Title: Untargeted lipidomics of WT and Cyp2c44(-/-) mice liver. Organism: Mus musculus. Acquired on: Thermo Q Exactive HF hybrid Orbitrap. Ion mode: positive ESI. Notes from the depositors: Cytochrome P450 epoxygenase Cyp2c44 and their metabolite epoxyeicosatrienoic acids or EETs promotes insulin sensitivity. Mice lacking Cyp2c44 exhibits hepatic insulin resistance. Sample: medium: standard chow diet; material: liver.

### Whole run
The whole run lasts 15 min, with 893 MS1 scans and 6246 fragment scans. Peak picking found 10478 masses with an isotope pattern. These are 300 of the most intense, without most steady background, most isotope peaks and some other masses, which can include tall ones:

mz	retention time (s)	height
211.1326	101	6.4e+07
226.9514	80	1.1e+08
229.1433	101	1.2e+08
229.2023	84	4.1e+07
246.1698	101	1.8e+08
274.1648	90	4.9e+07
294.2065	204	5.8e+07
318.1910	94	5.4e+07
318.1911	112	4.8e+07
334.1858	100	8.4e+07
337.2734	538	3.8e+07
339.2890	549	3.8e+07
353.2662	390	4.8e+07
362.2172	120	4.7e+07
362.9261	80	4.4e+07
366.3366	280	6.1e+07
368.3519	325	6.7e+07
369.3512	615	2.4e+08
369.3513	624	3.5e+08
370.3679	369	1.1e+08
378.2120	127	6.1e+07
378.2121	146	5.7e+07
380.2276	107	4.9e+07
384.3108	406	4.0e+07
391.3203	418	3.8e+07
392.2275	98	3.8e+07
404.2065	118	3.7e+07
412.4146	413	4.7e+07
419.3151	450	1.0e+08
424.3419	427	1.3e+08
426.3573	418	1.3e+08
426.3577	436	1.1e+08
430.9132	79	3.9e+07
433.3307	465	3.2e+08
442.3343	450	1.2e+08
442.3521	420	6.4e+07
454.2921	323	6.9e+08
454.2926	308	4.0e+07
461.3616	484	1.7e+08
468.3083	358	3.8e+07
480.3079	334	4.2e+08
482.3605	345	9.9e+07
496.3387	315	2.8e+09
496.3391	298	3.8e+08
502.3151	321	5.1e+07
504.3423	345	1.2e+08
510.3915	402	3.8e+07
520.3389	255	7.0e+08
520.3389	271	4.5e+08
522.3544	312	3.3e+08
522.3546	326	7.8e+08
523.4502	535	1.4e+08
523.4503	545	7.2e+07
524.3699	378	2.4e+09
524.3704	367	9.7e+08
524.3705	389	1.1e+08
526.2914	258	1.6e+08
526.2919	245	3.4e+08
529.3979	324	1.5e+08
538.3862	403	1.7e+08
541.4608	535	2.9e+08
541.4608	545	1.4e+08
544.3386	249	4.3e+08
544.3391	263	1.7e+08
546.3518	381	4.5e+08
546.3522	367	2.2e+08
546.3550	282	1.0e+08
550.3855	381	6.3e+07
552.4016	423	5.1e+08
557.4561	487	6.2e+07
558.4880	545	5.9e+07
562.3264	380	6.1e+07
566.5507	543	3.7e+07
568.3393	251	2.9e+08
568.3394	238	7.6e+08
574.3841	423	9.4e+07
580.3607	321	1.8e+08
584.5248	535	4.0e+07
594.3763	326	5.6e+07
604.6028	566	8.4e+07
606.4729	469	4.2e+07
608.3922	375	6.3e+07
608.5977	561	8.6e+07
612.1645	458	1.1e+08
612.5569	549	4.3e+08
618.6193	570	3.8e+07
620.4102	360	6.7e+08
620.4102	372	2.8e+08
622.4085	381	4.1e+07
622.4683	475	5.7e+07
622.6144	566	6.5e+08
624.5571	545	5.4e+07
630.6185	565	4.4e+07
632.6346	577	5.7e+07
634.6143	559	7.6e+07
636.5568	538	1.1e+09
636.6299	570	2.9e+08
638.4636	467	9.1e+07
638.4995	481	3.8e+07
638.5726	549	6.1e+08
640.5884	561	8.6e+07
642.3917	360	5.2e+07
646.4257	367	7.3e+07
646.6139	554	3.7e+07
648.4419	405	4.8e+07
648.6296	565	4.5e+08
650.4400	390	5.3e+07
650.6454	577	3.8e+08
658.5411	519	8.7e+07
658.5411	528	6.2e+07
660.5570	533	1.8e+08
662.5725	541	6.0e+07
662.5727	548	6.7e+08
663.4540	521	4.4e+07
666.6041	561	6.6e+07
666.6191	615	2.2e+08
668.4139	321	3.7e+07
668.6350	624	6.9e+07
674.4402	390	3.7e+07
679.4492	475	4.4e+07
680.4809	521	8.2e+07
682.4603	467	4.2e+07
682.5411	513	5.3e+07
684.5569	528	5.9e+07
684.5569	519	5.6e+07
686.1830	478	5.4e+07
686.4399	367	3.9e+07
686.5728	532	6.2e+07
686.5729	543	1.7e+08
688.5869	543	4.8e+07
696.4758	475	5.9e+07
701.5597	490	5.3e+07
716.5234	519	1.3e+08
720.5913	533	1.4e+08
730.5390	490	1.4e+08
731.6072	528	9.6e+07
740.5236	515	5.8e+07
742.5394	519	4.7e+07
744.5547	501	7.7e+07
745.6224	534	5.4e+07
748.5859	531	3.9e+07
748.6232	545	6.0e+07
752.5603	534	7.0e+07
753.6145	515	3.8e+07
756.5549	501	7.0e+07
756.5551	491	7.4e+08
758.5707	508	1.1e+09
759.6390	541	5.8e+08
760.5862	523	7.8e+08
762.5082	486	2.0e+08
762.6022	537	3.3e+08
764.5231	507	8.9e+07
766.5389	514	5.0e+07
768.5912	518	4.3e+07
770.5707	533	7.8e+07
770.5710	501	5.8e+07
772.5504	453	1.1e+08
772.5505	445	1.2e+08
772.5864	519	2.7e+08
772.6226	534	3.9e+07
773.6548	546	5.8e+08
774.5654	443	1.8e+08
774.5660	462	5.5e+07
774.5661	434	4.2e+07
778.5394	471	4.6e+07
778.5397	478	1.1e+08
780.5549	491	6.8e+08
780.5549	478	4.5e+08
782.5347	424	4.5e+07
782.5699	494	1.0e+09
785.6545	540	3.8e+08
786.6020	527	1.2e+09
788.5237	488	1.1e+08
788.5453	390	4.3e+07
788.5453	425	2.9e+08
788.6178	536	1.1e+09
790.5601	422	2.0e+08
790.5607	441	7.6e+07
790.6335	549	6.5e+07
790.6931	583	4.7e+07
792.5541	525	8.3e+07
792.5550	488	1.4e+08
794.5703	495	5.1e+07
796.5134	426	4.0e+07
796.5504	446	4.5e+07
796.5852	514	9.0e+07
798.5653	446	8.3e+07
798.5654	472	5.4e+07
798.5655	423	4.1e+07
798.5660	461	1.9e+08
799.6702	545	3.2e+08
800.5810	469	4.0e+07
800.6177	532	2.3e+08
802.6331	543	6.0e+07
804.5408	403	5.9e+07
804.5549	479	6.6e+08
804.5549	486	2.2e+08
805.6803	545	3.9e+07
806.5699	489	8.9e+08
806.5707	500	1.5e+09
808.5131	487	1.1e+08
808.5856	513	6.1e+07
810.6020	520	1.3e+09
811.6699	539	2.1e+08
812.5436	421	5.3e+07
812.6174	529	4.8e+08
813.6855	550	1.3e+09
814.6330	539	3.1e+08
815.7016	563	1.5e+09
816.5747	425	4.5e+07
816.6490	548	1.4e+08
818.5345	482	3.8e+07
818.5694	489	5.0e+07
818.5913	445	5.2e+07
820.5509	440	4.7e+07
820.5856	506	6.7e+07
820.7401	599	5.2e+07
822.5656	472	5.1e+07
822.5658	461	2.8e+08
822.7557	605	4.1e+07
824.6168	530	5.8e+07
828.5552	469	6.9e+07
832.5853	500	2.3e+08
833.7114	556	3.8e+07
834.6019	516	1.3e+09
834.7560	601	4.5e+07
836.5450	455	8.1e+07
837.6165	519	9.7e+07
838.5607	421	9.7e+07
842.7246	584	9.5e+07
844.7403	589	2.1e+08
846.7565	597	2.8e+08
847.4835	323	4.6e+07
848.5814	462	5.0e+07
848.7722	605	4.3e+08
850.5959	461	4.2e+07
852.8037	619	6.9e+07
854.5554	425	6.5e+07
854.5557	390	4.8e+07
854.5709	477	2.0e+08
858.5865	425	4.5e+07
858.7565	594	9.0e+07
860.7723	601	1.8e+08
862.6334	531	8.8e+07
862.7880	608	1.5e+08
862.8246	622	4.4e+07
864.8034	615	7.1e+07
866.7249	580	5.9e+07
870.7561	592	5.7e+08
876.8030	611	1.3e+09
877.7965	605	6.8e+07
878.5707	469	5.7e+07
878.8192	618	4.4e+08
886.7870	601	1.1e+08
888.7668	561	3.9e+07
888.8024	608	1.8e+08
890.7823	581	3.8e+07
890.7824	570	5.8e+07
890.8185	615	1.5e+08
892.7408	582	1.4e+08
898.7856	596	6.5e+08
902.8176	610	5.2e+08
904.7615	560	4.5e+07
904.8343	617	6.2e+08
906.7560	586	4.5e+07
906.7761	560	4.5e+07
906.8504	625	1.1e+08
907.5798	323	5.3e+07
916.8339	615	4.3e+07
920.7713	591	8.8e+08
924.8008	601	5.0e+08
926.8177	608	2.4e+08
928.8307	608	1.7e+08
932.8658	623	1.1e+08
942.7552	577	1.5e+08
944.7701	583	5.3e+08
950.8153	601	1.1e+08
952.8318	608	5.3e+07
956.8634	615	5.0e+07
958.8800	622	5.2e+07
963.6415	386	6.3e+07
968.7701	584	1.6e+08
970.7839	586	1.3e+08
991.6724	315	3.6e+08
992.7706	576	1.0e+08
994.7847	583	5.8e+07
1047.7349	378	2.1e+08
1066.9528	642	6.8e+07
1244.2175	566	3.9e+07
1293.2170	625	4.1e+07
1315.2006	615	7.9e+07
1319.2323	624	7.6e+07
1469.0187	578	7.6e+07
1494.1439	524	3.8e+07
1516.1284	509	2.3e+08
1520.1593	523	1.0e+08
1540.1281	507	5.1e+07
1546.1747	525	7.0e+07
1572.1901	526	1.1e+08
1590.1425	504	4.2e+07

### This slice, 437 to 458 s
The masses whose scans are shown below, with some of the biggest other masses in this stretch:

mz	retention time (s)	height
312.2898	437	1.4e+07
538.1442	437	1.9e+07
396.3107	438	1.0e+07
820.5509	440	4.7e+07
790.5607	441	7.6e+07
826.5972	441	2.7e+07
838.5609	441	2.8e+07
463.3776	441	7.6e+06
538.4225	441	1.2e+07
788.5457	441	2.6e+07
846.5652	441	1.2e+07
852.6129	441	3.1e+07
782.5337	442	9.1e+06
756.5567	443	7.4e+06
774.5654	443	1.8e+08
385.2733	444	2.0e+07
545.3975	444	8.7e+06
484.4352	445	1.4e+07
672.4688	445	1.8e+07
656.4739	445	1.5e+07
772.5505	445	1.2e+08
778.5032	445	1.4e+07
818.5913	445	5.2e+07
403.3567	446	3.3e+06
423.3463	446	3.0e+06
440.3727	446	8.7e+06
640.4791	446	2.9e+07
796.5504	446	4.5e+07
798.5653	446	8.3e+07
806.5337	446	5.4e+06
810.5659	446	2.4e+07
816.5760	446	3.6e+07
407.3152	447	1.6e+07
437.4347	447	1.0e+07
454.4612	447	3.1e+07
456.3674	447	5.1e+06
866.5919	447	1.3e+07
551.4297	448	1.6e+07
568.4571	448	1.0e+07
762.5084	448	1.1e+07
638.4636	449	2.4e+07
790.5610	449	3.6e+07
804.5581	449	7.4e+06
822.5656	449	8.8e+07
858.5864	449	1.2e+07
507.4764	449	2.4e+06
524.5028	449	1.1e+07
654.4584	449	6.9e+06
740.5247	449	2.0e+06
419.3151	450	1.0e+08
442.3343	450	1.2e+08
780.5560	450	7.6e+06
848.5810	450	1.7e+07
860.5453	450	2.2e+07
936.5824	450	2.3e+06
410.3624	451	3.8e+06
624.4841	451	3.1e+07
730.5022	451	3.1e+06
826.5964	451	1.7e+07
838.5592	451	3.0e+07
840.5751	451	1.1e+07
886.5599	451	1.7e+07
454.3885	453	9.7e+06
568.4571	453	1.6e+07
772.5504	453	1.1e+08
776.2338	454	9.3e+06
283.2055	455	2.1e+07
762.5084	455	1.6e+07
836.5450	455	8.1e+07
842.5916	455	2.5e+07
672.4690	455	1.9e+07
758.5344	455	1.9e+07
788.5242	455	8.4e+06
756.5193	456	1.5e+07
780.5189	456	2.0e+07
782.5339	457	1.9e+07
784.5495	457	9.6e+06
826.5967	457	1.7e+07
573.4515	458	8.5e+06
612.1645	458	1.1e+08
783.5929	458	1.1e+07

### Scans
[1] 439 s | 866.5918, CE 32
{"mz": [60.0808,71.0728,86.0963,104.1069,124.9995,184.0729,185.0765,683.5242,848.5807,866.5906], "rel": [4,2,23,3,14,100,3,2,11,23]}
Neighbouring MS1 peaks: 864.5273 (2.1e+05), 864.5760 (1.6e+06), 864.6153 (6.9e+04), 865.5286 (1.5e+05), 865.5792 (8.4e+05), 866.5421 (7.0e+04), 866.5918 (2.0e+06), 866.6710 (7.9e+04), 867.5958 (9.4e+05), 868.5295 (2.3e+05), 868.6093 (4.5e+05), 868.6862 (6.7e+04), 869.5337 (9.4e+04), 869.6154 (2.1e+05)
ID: Tentatively the lipid PC 40:6;O2 (C48H84NO10P, [M+H]+). Confidence 0.70.
Annotated peaks:
  m/z 60.0808 C3H10N+
  m/z 86.0963 C5H12N+
  m/z 124.9995 C2H6O4P+
  m/z 184.0729 C5H15NO4P+
  m/z 848.5807 C48H83NO9P+ (H2O lost)
  m/z 866.5906 C48H85NO10P+ (precursor)

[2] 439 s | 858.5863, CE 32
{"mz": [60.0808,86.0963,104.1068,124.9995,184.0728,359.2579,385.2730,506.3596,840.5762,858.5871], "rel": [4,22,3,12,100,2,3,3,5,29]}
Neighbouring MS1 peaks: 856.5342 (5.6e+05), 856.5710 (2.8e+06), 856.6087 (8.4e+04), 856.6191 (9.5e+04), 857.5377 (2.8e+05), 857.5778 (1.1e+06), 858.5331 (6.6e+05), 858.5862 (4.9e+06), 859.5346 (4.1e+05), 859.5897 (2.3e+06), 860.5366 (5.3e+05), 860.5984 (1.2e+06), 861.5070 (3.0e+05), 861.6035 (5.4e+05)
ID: Likely formula C46H84NO11P ([M+H]+, ion C46H85NO11P+). Confidence 0.79. Likely class: Glycerophospholipids.
Annotated peaks:
  m/z 60.0808 C3H10N+
  m/z 86.0963 C5H12N+
  m/z 124.9995 C2H6O4P+
  m/z 184.0728 C5H15NO4P+
  m/z 840.5762 C46H83NO10P+ (H2O lost)
  m/z 858.5871 C46H85NO11P+ (precursor)
Possible structures for C46H84NO11P [M+H]+ (probability):
  CCC=CCC(C=CC1C2CC(OO2)C1CC=CCCCC(=O)OC(COCCCCCCCCCCCCCCCCCC)COP(=O)([O-])OCC[N+](C)(C)C)OO: 0.05
  CCCCCCCCCCCCCCCCCC(=O)OCC(COP(=O)([O-])OCC[N+](C)(C)C)OC(=O)CCCC=CCC1C(O)CC(=O)C1C=CC(O)CCCCC: 0.04
  something else: 0.91

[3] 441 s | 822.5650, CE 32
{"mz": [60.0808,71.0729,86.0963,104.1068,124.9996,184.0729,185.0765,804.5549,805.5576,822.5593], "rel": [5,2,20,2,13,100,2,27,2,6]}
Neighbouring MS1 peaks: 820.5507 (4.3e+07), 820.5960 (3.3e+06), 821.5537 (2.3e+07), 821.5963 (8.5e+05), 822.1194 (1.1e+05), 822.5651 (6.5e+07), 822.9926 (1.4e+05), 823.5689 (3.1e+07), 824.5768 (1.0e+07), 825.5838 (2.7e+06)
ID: Likely formula C46H80NO9P ([M+H]+, ion C46H81NO9P+). Confidence 0.90. Likely class: Glycerophospholipids.
Annotated peaks:
  m/z 60.0808 C3H10N+
  m/z 86.0963 C5H12N+
  m/z 124.9996 C2H6O4P+
  m/z 184.0729 C5H15NO4P+
  m/z 804.5549 C46H79NO8P+ (H2O lost)
  m/z 822.5593 C46H81NO9P+ (precursor)

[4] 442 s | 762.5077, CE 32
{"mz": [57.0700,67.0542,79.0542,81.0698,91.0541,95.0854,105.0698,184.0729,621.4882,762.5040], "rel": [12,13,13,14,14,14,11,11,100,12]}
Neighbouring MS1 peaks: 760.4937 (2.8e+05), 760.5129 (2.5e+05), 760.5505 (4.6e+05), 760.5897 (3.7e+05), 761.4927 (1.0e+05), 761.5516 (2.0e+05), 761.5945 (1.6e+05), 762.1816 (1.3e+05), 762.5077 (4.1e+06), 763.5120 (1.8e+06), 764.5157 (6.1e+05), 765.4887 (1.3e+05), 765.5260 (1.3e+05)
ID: The ion is C43H73NO8P+. Confidence 1.00. Likely class: Glycerophospholipids.
Annotated peaks:
  m/z 57.0700 C4H9+
  m/z 67.0542 C5H7+
  m/z 79.0542 C6H7+
  m/z 81.0698 C6H9+
  m/z 91.0541 C7H7+
  m/z 95.0854 C7H11+
  m/z 105.0698 C8H9+
  m/z 184.0729 C5H15NO4P+
  m/z 621.4882 C41H65O4+
  m/z 762.5040 C43H73NO8P+ (precursor)

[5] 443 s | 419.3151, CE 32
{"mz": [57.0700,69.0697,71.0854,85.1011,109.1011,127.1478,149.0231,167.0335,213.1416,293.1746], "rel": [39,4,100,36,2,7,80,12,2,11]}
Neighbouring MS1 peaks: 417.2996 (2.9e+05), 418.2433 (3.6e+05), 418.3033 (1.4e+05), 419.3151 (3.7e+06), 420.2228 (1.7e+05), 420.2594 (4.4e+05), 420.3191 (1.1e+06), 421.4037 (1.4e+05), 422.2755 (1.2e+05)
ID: Likely formula C26H42O4 ([M+H]+, ion C26H43O4+). Confidence 0.96. Likely class: Benzene and substituted derivatives.
Annotated peaks:
  m/z 57.0700 C4H9+
  m/z 71.0854 C5H11+
  m/z 85.1011 C6H13+
  m/z 127.1478 C9H19+
  m/z 149.0231 C8H5O3+
  m/z 167.0335 C8H7O4+
  m/z 293.1746 C17H25O4+

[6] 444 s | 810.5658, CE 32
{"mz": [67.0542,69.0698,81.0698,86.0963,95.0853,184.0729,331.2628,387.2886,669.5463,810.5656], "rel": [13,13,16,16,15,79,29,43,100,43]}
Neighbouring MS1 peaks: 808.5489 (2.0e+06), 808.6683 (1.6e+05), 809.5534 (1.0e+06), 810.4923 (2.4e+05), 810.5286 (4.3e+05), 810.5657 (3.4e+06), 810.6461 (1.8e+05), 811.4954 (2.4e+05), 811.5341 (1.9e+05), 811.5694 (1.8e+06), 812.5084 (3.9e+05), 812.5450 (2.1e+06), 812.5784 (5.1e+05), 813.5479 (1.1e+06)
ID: Best ion formula, uncertain: C45H81NO9P+. Confidence 0.74. Likely class: Glycerophospholipids.
Annotated peaks:
  m/z 67.0542 C5H7+
  m/z 69.0698 C5H9+
  m/z 81.0698 C6H9+
  m/z 86.0963 C5H12N+
  m/z 95.0853 C7H11+
  m/z 184.0729 C5H15NO4P+
  m/z 331.2628 C22H35O2+
  m/z 387.2886 C25H39O3+
  m/z 669.5463 C43H73O5+
  m/z 810.5656 C45H81NO9P+ (precursor)

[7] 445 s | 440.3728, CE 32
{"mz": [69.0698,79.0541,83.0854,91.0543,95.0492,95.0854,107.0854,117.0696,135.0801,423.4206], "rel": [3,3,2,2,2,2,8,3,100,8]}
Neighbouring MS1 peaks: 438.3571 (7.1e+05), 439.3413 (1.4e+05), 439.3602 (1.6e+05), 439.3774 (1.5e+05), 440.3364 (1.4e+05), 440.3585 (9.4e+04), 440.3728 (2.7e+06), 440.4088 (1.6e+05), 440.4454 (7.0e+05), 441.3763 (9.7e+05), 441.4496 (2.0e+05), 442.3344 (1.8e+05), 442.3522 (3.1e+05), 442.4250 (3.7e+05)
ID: Best ion formula, uncertain: C26H50NO4+. Confidence 0.59.
Annotated peaks:
  m/z 107.0854 C8H11+
  m/z 135.0801 C9H11O+

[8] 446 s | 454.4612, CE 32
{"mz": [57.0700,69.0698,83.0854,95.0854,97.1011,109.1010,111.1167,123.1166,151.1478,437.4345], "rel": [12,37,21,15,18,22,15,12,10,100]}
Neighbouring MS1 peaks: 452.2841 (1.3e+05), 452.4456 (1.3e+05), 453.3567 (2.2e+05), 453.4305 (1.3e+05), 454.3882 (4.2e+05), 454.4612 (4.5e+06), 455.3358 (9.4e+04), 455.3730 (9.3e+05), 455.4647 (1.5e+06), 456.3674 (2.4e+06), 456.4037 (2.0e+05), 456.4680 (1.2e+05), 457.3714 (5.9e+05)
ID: Best ion formula, uncertain: C29H60NO2+. Confidence 0.78.
Annotated peaks:
  m/z 57.0700 C4H9+
  m/z 69.0698 C5H9+
  m/z 83.0854 C6H11+
  m/z 95.0854 C7H11+
  m/z 97.1011 C7H13+
  m/z 109.1010 C8H13+
  m/z 111.1167 C8H15+
  m/z 151.1478 C11H19+
  m/z 437.4345 C29H57O2+ (NH3 lost)

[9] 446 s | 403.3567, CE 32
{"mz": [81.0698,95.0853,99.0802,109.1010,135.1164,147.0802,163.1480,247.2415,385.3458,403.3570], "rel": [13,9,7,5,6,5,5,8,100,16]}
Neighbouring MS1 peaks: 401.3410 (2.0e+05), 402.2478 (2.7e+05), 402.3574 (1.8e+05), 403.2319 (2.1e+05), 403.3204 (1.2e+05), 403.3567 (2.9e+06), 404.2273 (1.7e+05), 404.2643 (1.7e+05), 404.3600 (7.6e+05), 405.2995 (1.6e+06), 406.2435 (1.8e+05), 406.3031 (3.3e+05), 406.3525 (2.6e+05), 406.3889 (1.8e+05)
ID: The ion is C27H47O2+. Confidence 1.00. Likely class: Steroids and steroid derivatives.
Annotated peaks:
  m/z 81.0698 C6H9+
  m/z 95.0853 C7H11+
  m/z 99.0802 C6H11O+
  m/z 109.1010 C8H13+
  m/z 135.1164 C10H15+
  m/z 147.0802 C10H11O+
  m/z 163.1480 C12H19+
  m/z 247.2415 C18H31+
  m/z 385.3458 C27H45O+ (H2O lost)
  m/z 403.3570 C27H47O2+ (precursor)
Possible structures for C27H46O2 [M+H]+ (probability):
  25-Hydroxycholesterol, CC(CCCC(C)(C)O)C1CCC2C3CC=C4CC(O)CCC4(C)C3CCC12C: 0.15
  4beta-hydroxy-cholesterol (LMST01010014), CC(C)CCCC(C)C1CCC2C3CC=C4C(O)C(O)CCC4(C)C3CCC12C: 0.10
  CC(C)CCCC(C)C1CCC2C(=CC=C3CC(O)C(C)C(O)C3)CCCC21C: 0.08
  5Alpha-Cholestan-3Beta-Ol-6-One, CC(C)CCCC(C)C1CCC2C3CC(=O)C4CC(O)CCC4(C)C3CCC12C: 0.07
  CC(C)CCCC(C)C1CCC2C3CC4OC45CC(O)CCC5(C)C3CCC12C: 0.07
  something else: 0.53

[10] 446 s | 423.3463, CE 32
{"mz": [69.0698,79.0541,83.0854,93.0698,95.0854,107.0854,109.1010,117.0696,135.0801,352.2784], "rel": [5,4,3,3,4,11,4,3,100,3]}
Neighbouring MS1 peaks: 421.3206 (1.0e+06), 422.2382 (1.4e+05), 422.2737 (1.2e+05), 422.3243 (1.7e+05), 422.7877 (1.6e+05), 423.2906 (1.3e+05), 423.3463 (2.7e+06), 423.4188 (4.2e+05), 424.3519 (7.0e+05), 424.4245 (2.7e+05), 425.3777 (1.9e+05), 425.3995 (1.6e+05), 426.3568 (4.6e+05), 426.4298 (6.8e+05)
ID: Best ion formula, uncertain: C26H47O4+. Confidence 0.69.
Annotated peaks:
  m/z 69.0698 C5H9+
  m/z 107.0854 C8H11+
  m/z 135.0801 C9H11O+

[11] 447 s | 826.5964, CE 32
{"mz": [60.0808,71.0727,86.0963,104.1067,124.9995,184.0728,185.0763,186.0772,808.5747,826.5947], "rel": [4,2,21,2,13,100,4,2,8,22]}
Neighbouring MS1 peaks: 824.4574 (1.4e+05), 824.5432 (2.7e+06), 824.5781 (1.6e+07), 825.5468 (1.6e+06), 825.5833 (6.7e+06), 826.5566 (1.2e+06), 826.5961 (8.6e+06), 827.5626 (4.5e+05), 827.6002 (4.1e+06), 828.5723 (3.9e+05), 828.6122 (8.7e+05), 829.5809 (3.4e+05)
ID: Likely formula C46H84NO9P ([M+H]+, ion C46H85NO9P+). Confidence 0.87. Likely class: Glycerophospholipids.
Annotated peaks:
  m/z 60.0808 C3H10N+
  m/z 86.0963 C5H12N+
  m/z 124.9995 C2H6O4P+
  m/z 184.0728 C5H15NO4P+
  m/z 826.5947 C46H85NO9P+ (precursor)

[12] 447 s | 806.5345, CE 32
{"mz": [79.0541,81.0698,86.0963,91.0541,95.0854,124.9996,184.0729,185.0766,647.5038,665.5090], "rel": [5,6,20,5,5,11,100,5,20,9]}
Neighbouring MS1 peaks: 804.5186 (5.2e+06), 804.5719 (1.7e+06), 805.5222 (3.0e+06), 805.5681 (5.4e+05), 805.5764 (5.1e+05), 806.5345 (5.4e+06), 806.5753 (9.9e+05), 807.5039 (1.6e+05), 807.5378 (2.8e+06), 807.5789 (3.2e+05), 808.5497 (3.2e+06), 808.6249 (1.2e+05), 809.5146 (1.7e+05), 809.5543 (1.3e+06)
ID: The ion is C45H77NO9P+. Confidence 0.98. Likely class: Glycerophospholipids.
Annotated peaks:
  m/z 79.0541 C6H7+
  m/z 81.0698 C6H9+
  m/z 86.0963 C5H12N+
  m/z 91.0541 C7H7+
  m/z 95.0854 C7H11+
  m/z 124.9996 C2H6O4P+
  m/z 184.0729 C5H15NO4P+

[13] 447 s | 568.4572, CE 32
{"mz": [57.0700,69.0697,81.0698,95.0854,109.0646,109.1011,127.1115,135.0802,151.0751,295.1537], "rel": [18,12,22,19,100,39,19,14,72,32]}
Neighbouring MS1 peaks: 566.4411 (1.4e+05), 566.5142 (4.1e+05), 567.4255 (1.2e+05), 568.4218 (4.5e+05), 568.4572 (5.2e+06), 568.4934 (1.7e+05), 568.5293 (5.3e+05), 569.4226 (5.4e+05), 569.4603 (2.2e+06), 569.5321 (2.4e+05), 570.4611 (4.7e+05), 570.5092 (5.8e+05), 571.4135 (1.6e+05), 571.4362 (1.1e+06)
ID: Best ion formula, uncertain: C33H62NO6+.
Annotated peaks:
  m/z 57.0700 C4H9+
  m/z 69.0697 C5H9+
  m/z 81.0698 C6H9+
  m/z 95.0854 C7H11+
  m/z 109.0646 C7H9O+
  m/z 109.1011 C8H13+
  m/z 127.1115 C8H15O+
  m/z 135.0802 C9H11O+
  m/z 151.0751 C9H11O2+
  m/z 295.1537 C16H23O5+

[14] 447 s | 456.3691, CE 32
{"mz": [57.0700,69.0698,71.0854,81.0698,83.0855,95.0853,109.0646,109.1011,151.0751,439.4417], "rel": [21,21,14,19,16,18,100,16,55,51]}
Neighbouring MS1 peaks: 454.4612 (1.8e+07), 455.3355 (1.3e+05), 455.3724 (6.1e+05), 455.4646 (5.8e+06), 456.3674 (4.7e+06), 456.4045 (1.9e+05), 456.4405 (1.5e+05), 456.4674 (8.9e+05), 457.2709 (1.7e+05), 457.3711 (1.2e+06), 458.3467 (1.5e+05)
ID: Likely formula C26H46O5 ([M+NH4]+, ion C26H50NO5+). Confidence 0.80.
Annotated peaks:
  m/z 57.0700 C4H9+
  m/z 69.0698 C5H9+
  m/z 71.0854 C5H11+
  m/z 81.0698 C6H9+
  m/z 83.0855 C6H11+
  m/z 95.0853 C7H11+
  m/z 109.0646 C7H9O+
  m/z 109.1011 C8H13+
  m/z 151.0751 C9H11O2+

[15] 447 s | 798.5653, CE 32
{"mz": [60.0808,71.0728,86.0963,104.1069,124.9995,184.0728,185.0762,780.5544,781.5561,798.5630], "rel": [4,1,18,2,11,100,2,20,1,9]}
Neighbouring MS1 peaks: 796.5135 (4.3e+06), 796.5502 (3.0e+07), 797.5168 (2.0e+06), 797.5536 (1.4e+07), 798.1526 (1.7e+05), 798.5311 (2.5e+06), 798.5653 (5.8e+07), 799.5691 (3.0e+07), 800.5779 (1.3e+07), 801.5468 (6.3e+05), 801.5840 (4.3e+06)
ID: Lipid PC 36:4;O (C44H80NO9P, [M+H]+); chains and positions are not fixed. Confidence 0.93.
Annotated peaks:
  m/z 60.0808 C3H10N+
  m/z 86.0963 C5H12N+
  m/z 124.9995 C2H6O4P+
  m/z 184.0728 C5H15NO4P+
  m/z 780.5544 C44H79NO8P+ (H2O lost)
  m/z 798.5630 C44H81NO9P+ (precursor)

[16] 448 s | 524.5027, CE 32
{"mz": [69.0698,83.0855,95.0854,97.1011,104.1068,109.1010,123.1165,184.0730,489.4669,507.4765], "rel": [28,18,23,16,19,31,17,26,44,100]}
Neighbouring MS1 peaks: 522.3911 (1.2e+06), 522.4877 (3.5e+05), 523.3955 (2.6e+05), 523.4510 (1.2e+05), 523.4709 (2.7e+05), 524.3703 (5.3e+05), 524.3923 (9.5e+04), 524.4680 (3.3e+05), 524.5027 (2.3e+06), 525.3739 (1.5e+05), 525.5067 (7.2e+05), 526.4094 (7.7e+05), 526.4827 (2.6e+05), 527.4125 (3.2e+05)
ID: The ion is C33H66NO3+. Confidence 0.92.
Annotated peaks:
  m/z 69.0698 C5H9+
  m/z 83.0855 C6H11+
  m/z 95.0854 C7H11+
  m/z 97.1011 C7H13+
  m/z 109.1010 C8H13+
  m/z 489.4669 C33H61O2+ (H2O + NH3 lost)
  m/z 507.4765 C33H63O3+ (NH3 lost)

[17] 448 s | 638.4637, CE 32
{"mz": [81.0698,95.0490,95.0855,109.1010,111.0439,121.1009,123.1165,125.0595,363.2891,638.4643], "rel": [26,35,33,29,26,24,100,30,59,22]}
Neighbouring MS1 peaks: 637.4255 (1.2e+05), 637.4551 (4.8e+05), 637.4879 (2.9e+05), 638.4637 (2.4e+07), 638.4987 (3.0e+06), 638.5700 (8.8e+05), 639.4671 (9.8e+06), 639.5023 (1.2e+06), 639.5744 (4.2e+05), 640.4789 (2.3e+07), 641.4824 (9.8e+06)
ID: Likely formula C36H60O8 ([M+NH4]+, ion C36H64NO8+). Confidence 0.83.
Annotated peaks:
  m/z 81.0698 C6H9+
  m/z 95.0490 C6H7O+
  m/z 95.0855 C7H11+
  m/z 109.1010 C8H13+
  m/z 111.0439 C6H7O2+
  m/z 125.0595 C7H9O2+
  m/z 363.2891 C23H39O3+
  m/z 638.4643 C36H64NO8+ (precursor)

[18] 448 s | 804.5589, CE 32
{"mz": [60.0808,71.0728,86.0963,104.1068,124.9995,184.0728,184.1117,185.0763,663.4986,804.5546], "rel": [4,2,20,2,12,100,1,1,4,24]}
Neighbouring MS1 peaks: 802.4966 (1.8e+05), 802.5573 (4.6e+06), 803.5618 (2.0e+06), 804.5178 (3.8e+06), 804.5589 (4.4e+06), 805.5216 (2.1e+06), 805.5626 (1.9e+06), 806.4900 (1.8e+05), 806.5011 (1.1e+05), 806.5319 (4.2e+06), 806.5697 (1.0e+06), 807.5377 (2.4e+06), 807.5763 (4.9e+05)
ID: Elutes with scan 3, and together they fit one molecule, C46H80NO9P, as [M+H]+ there and [M+H-H2O]+ here. That would make the ion C46H79NO8P+.
Annotated peaks:
  m/z 60.0808 C3H10N+
  m/z 86.0963 C5H12N+
  m/z 124.9995 C2H6O4P+
  m/z 184.0728 C5H15NO4P+
  m/z 804.5546 C46H79NO8P+ (precursor)

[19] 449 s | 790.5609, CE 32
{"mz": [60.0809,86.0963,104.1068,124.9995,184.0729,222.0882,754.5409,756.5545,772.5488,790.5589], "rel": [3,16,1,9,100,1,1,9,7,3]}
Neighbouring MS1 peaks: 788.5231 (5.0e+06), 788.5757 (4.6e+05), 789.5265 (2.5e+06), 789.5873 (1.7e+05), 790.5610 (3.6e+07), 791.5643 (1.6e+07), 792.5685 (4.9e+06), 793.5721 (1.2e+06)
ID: Tentatively the lipid PC 34:2;O2 (C42H80NO10P, [M+H]+). Confidence 0.63.
Annotated peaks:
  m/z 86.0963 C5H12N+
  m/z 124.9995 C2H6O4P+
  m/z 184.0729 C5H15NO4P+
  m/z 772.5488 C42H79NO9P+ (H2O lost)
  m/z 790.5589 C42H81NO10P+ (precursor)

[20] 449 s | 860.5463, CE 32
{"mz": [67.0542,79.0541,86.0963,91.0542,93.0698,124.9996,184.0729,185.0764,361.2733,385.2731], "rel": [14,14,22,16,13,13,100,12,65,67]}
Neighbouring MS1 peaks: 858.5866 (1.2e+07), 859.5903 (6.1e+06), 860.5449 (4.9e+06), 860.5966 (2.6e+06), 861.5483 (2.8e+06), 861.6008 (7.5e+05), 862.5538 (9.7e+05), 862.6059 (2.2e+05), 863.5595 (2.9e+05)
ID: Likely formula C48H78NO10P ([M+H]+, ion C48H79NO10P+). Confidence 0.90. Likely class: Glycerophospholipids.
Annotated peaks:
  m/z 67.0542 C5H7+
  m/z 79.0541 C6H7+
  m/z 86.0963 C5H12N+
  m/z 91.0542 C7H7+
  m/z 93.0698 C7H9+
  m/z 124.9996 C2H6O4P+
  m/z 184.0729 C5H15NO4P+
  m/z 361.2733 C23H37O3+

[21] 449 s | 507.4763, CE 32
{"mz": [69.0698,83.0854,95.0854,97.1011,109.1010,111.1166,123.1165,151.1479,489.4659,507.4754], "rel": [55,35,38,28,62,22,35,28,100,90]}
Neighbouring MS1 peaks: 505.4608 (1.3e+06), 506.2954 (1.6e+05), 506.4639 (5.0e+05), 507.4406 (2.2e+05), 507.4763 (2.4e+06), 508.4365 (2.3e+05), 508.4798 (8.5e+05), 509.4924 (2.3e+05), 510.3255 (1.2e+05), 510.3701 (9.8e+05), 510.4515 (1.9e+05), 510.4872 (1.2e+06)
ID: Comes out with scan 16, which has this ion among its fragments, so it may be a piece formed before the scan. Without that clue: The ion is C33H63O3+. Confidence 0.98.
Annotated peaks:
  m/z 69.0698 C5H9+
  m/z 83.0854 C6H11+
  m/z 95.0854 C7H11+
  m/z 97.1011 C7H13+
  m/z 109.1010 C8H13+
  m/z 111.1166 C8H15+
  m/z 151.1479 C11H19+
  m/z 489.4659 C33H61O2+ (H2O lost)
  m/z 507.4754 C33H63O3+ (precursor)

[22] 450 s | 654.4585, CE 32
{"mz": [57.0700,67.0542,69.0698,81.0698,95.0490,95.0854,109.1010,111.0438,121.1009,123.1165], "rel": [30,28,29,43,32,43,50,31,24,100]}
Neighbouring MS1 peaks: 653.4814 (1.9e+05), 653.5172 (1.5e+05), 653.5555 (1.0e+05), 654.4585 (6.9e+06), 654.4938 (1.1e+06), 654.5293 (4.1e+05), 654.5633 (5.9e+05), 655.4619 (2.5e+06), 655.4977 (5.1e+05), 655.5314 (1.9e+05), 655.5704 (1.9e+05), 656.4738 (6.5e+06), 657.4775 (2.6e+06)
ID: Best ion formula, uncertain: C36H64NO9+. Confidence 0.53.
Annotated peaks:
  m/z 57.0700 C4H9+
  m/z 67.0542 C5H7+
  m/z 69.0698 C5H9+
  m/z 81.0698 C6H9+
  m/z 95.0490 C6H7O+
  m/z 95.0854 C7H11+
  m/z 109.1010 C8H13+
  m/z 111.0438 C6H7O2+

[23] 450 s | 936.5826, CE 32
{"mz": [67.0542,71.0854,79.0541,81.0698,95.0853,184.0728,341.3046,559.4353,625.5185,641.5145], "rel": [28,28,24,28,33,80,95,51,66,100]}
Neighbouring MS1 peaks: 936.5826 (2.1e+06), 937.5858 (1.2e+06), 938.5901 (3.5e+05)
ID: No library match. Formula: undetermined. Low-mass fragments fit 95.0853 C7H11+, 81.0698 C6H9+, 79.0541 C6H7+, 71.0854 C5H11+, 67.0542 C5H7+.

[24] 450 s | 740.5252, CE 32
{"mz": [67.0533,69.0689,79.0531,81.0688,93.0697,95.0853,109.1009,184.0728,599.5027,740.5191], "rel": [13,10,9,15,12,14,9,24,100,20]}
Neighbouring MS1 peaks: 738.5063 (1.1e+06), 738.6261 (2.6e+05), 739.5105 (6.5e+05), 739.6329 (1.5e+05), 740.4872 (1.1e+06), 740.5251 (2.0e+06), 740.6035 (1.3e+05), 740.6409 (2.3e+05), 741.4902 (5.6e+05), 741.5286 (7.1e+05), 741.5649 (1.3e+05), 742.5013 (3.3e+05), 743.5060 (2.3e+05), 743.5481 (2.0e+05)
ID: The ion is C41H75NO8P+. Confidence 0.99. Likely class: Glycerophospholipids.
Annotated peaks:
  m/z 67.0533 C5H7+
  m/z 69.0689 C5H9+
  m/z 79.0531 C6H7+
  m/z 81.0688 C6H9+
  m/z 93.0697 C7H9+
  m/z 95.0853 C7H11+
  m/z 109.1009 C8H13+
  m/z 184.0728 C5H15NO4P+
  m/z 599.5027 C39H67O4+
  m/z 740.5191 C41H75NO8P+ (precursor)

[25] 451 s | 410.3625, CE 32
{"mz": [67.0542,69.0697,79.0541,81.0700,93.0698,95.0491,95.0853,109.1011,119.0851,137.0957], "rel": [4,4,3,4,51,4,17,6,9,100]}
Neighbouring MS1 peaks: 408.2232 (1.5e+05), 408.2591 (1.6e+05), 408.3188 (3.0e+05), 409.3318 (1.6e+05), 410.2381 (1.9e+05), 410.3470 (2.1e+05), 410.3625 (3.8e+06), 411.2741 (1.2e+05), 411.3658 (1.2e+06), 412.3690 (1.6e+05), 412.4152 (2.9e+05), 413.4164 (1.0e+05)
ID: Likely formula C25H44O3 ([M+NH4]+, ion C25H48NO3+). Confidence 0.97.
Annotated peaks:
  m/z 69.0697 C5H9+
  m/z 81.0700 C6H9+
  m/z 93.0698 C7H9+
  m/z 95.0491 C6H7O+
  m/z 95.0853 C7H11+
  m/z 109.1011 C8H13+
  m/z 119.0851 C9H11+
  m/z 137.0957 C9H13O+

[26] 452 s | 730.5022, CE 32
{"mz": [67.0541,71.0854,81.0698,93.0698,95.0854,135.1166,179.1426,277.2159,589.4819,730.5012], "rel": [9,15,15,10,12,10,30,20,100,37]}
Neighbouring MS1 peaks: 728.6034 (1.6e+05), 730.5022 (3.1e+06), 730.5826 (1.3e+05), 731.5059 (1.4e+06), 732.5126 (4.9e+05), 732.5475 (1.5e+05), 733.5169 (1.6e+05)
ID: Best ion formula, uncertain: C39H73NO9P+. Confidence 0.86. Likely class: Glycerophospholipids.
Annotated peaks:
  m/z 67.0541 C5H7+
  m/z 71.0854 C5H11+
  m/z 81.0698 C6H9+
  m/z 93.0698 C7H9+
  m/z 95.0854 C7H11+
  m/z 135.1166 C10H15+
  m/z 179.1426 C12H19O+
  m/z 277.2159 C18H29O2+
  m/z 589.4819 C37H65O5+
  m/z 730.5012 C39H73NO9P+ (precursor)

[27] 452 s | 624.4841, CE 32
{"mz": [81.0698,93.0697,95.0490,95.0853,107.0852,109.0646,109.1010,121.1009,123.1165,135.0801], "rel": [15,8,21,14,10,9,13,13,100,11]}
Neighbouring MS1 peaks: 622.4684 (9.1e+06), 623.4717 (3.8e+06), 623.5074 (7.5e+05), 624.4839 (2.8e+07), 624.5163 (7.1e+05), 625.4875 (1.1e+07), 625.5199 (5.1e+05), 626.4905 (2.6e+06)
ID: Likely formula C36H62O7 ([M+NH4]+, ion C36H66NO7+). Confidence 0.93.
Annotated peaks:
  m/z 81.0698 C6H9+
  m/z 93.0697 C7H9+
  m/z 95.0490 C6H7O+
  m/z 95.0853 C7H11+
  m/z 107.0852 C8H11+
  m/z 109.0646 C7H9O+
  m/z 109.1010 C8H13+
  m/z 135.0801 C9H11O+

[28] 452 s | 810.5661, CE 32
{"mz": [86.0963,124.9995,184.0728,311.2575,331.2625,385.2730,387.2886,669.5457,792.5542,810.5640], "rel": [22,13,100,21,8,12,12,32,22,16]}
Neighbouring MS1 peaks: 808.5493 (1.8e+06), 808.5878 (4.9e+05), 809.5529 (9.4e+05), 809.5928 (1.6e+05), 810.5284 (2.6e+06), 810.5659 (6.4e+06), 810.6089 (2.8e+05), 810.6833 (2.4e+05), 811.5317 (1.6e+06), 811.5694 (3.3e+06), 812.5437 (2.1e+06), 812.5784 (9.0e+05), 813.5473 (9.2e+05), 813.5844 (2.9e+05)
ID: Best ion formula, uncertain: C45H81NO9P+. Confidence 0.72. Likely class: Glycerophospholipids. This scan alone may not settle the call.
Annotated peaks:
  m/z 86.0963 C5H12N+
  m/z 124.9995 C2H6O4P+
  m/z 184.0728 C5H15NO4P+
  m/z 311.2575 C19H35O3+
  m/z 331.2625 C22H35O2+
  m/z 387.2886 C25H39O3+
  m/z 669.5457 C43H73O5+
  m/z 792.5542 C45H79NO8P+ (H2O lost)
  m/z 810.5640 C45H81NO9P+ (precursor)

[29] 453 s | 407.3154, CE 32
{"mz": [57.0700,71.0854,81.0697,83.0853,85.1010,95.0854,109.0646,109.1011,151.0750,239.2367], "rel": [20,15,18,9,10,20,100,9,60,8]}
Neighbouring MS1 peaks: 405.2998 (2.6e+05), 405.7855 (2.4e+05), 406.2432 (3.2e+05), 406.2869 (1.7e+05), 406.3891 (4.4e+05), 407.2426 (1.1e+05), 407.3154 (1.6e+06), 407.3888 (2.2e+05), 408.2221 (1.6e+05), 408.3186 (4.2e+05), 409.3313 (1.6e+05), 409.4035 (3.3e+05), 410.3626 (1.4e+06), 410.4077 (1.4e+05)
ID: The ion is C25H43O4+. Confidence 0.92.
Annotated peaks:
  m/z 57.0700 C4H9+
  m/z 71.0854 C5H11+
  m/z 81.0697 C6H9+
  m/z 83.0853 C6H11+
  m/z 85.1010 C6H13+
  m/z 95.0854 C7H11+
  m/z 109.0646 C7H9O+
  m/z 109.1011 C8H13+
  m/z 151.0750 C9H11O2+
  m/z 239.2367 C16H31O+

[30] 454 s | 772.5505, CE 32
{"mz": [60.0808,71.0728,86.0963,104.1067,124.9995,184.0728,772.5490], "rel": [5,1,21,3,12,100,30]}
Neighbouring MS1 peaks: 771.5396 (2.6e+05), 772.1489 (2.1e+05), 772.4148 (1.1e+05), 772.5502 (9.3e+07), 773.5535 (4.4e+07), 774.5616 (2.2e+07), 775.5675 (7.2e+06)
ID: Likely the lipid PC 34:3;O (C42H78NO9P, [M+H]+). Confidence 0.87.
Annotated peaks:
  m/z 60.0808 C3H10N+
  m/z 86.0963 C5H12N+
  m/z 124.9995 C2H6O4P+
  m/z 184.0728 C5H15NO4P+
  m/z 772.5490 C42H79NO9P+ (precursor)

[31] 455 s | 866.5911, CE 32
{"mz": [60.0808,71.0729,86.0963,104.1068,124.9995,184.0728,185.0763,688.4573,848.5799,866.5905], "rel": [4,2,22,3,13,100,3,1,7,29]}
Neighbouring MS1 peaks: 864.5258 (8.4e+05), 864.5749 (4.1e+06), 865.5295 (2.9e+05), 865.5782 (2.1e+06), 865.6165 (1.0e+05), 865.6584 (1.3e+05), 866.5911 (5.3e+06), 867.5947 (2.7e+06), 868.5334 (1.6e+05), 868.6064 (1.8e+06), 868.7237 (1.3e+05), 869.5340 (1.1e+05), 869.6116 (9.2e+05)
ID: Tentatively the lipid PC 40:6;O2 (C48H84NO10P, [M+H]+). Confidence 0.70.
Annotated peaks:
  m/z 60.0808 C3H10N+
  m/z 86.0963 C5H12N+
  m/z 124.9995 C2H6O4P+
  m/z 184.0728 C5H15NO4P+
  m/z 848.5799 C48H83NO9P+ (H2O lost)
  m/z 866.5905 C48H85NO10P+ (precursor)

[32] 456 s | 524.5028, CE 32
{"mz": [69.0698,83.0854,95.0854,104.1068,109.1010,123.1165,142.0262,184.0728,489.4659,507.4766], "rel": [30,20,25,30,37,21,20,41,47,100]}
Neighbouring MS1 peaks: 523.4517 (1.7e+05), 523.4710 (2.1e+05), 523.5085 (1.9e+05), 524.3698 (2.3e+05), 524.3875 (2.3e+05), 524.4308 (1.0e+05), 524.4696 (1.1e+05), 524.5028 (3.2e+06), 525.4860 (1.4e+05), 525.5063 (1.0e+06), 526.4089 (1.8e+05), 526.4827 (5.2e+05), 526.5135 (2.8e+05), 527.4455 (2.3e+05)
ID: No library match. Formula: undetermined. Neutral losses: NH3 to 507.4766, H2O + NH3 to 489.4659. Low-mass fragments fit 109.1010 C8H13+, 104.1068 C5H14NO+, 95.0854 C7H11+, 83.0854 C6H11+, 69.0698 C5H9+. Often a marker: 104.1068 (choline); isomers are possible.

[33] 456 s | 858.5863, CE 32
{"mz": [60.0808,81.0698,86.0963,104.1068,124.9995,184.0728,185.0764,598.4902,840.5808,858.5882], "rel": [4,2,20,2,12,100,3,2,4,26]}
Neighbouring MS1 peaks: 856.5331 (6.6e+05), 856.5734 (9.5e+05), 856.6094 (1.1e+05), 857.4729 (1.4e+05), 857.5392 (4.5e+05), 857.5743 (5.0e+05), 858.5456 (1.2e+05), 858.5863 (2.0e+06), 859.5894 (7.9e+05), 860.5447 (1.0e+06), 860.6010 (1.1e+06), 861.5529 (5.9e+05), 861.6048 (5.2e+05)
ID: Likely formula C46H84NO11P ([M+H]+, ion C46H85NO11P+). Confidence 0.79. Likely class: Glycerophospholipids.
Annotated peaks:
  m/z 60.0808 C3H10N+
  m/z 86.0963 C5H12N+
  m/z 124.9995 C2H6O4P+
  m/z 184.0728 C5H15NO4P+
  m/z 858.5882 C46H85NO11P+ (precursor)
Possible structures for C46H84NO11P [M+H]+ (probability):
  CCC=CCC(C=CC1C2CC(OO2)C1CC=CCCCC(=O)OC(COCCCCCCCCCCCCCCCCCC)COP(=O)([O-])OCC[N+](C)(C)C)OO: 0.05
  CCCCCCCCCCCCCCCCCC(=O)OCC(COP(=O)([O-])OCC[N+](C)(C)C)OC(=O)CCCC=CCC1C(O)CC(=O)C1C=CC(O)CCCCC: 0.04
  something else: 0.91

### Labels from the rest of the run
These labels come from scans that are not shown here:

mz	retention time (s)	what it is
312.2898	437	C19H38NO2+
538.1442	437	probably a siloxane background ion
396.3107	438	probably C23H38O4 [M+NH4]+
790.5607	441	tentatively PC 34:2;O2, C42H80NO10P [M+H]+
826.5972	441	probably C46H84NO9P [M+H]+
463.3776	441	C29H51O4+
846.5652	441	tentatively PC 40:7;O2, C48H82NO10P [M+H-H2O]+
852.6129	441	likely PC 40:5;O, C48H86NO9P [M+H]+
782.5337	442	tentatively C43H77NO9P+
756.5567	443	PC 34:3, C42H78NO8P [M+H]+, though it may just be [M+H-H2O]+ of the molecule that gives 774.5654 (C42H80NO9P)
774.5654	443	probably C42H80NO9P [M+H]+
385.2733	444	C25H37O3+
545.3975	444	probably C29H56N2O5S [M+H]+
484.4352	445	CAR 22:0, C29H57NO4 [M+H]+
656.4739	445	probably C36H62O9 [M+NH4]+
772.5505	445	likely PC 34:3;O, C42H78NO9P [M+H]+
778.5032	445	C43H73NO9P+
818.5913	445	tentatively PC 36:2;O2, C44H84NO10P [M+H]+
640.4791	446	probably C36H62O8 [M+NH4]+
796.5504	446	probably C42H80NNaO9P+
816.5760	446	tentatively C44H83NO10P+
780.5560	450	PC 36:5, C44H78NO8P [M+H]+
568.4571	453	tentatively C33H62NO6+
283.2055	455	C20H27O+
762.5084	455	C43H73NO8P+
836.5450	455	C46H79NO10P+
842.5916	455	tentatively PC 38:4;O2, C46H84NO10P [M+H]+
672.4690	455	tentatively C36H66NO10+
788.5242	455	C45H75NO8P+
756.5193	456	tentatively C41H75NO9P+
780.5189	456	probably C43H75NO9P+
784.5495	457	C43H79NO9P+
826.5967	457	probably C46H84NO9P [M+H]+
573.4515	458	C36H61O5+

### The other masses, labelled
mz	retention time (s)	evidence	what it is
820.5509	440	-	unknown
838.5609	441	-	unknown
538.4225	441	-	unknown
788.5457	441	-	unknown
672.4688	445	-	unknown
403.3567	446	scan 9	C27H47O2+
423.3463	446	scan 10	tentatively C26H47O4+
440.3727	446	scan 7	tentatively C26H50NO4+
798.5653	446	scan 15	PC 36:4;O, C44H80NO9P [M+H]+
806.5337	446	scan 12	C45H77NO9P+
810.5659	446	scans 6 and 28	tentatively C45H81NO9P+
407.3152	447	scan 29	C25H43O4+
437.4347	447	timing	probably an in-source fragment of the molecule that gives 454.4612 (tentatively C29H60NO2+)
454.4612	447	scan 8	tentatively C29H60NO2+
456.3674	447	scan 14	probably C26H46O5 [M+NH4]+
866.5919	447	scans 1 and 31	tentatively PC 40:6;O2, C48H84NO10P [M+H]+
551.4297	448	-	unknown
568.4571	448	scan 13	tentatively C33H62NO6+
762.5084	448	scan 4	C43H73NO8P+
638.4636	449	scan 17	probably C36H60O8 [M+NH4]+
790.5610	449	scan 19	tentatively PC 34:2;O2, C42H80NO10P [M+H]+
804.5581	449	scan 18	probably C46H78NO8P [M+H]+
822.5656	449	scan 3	probably C46H80NO9P [M+H]+
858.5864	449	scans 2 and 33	probably C46H84NO11P [M+H]+
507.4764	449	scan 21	C33H63O3+
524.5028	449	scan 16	C33H66NO3+
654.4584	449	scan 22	tentatively C36H64NO9+
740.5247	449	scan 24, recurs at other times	C41H75NO8P+ (perhaps background, or a peak's tail)
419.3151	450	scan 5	probably C26H42O4 [M+H]+
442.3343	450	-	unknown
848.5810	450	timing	probably [M+H-H2O]+ of the molecule that gives 866.5919 (tentatively PC 40:6;O2)
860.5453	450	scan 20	probably C48H78NO10P [M+H]+
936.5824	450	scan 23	unknown
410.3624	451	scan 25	probably C25H44O3 [M+NH4]+
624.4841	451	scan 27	probably C36H62O7 [M+NH4]+
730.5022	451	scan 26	tentatively C39H73NO9P+
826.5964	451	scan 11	probably C46H84NO9P [M+H]+
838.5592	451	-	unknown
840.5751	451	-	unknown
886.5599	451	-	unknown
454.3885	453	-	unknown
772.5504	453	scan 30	likely PC 34:3;O, C42H78NO9P [M+H]+
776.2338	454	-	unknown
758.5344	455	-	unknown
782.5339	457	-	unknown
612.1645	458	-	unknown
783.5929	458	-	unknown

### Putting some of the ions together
- At 447 s, 2 masses probably come from one molecule, tentatively PC 40:6;O2 (C48H84NO10P): 866.5919 [M+H]+ and 848.5810 [M+H-H2O]+.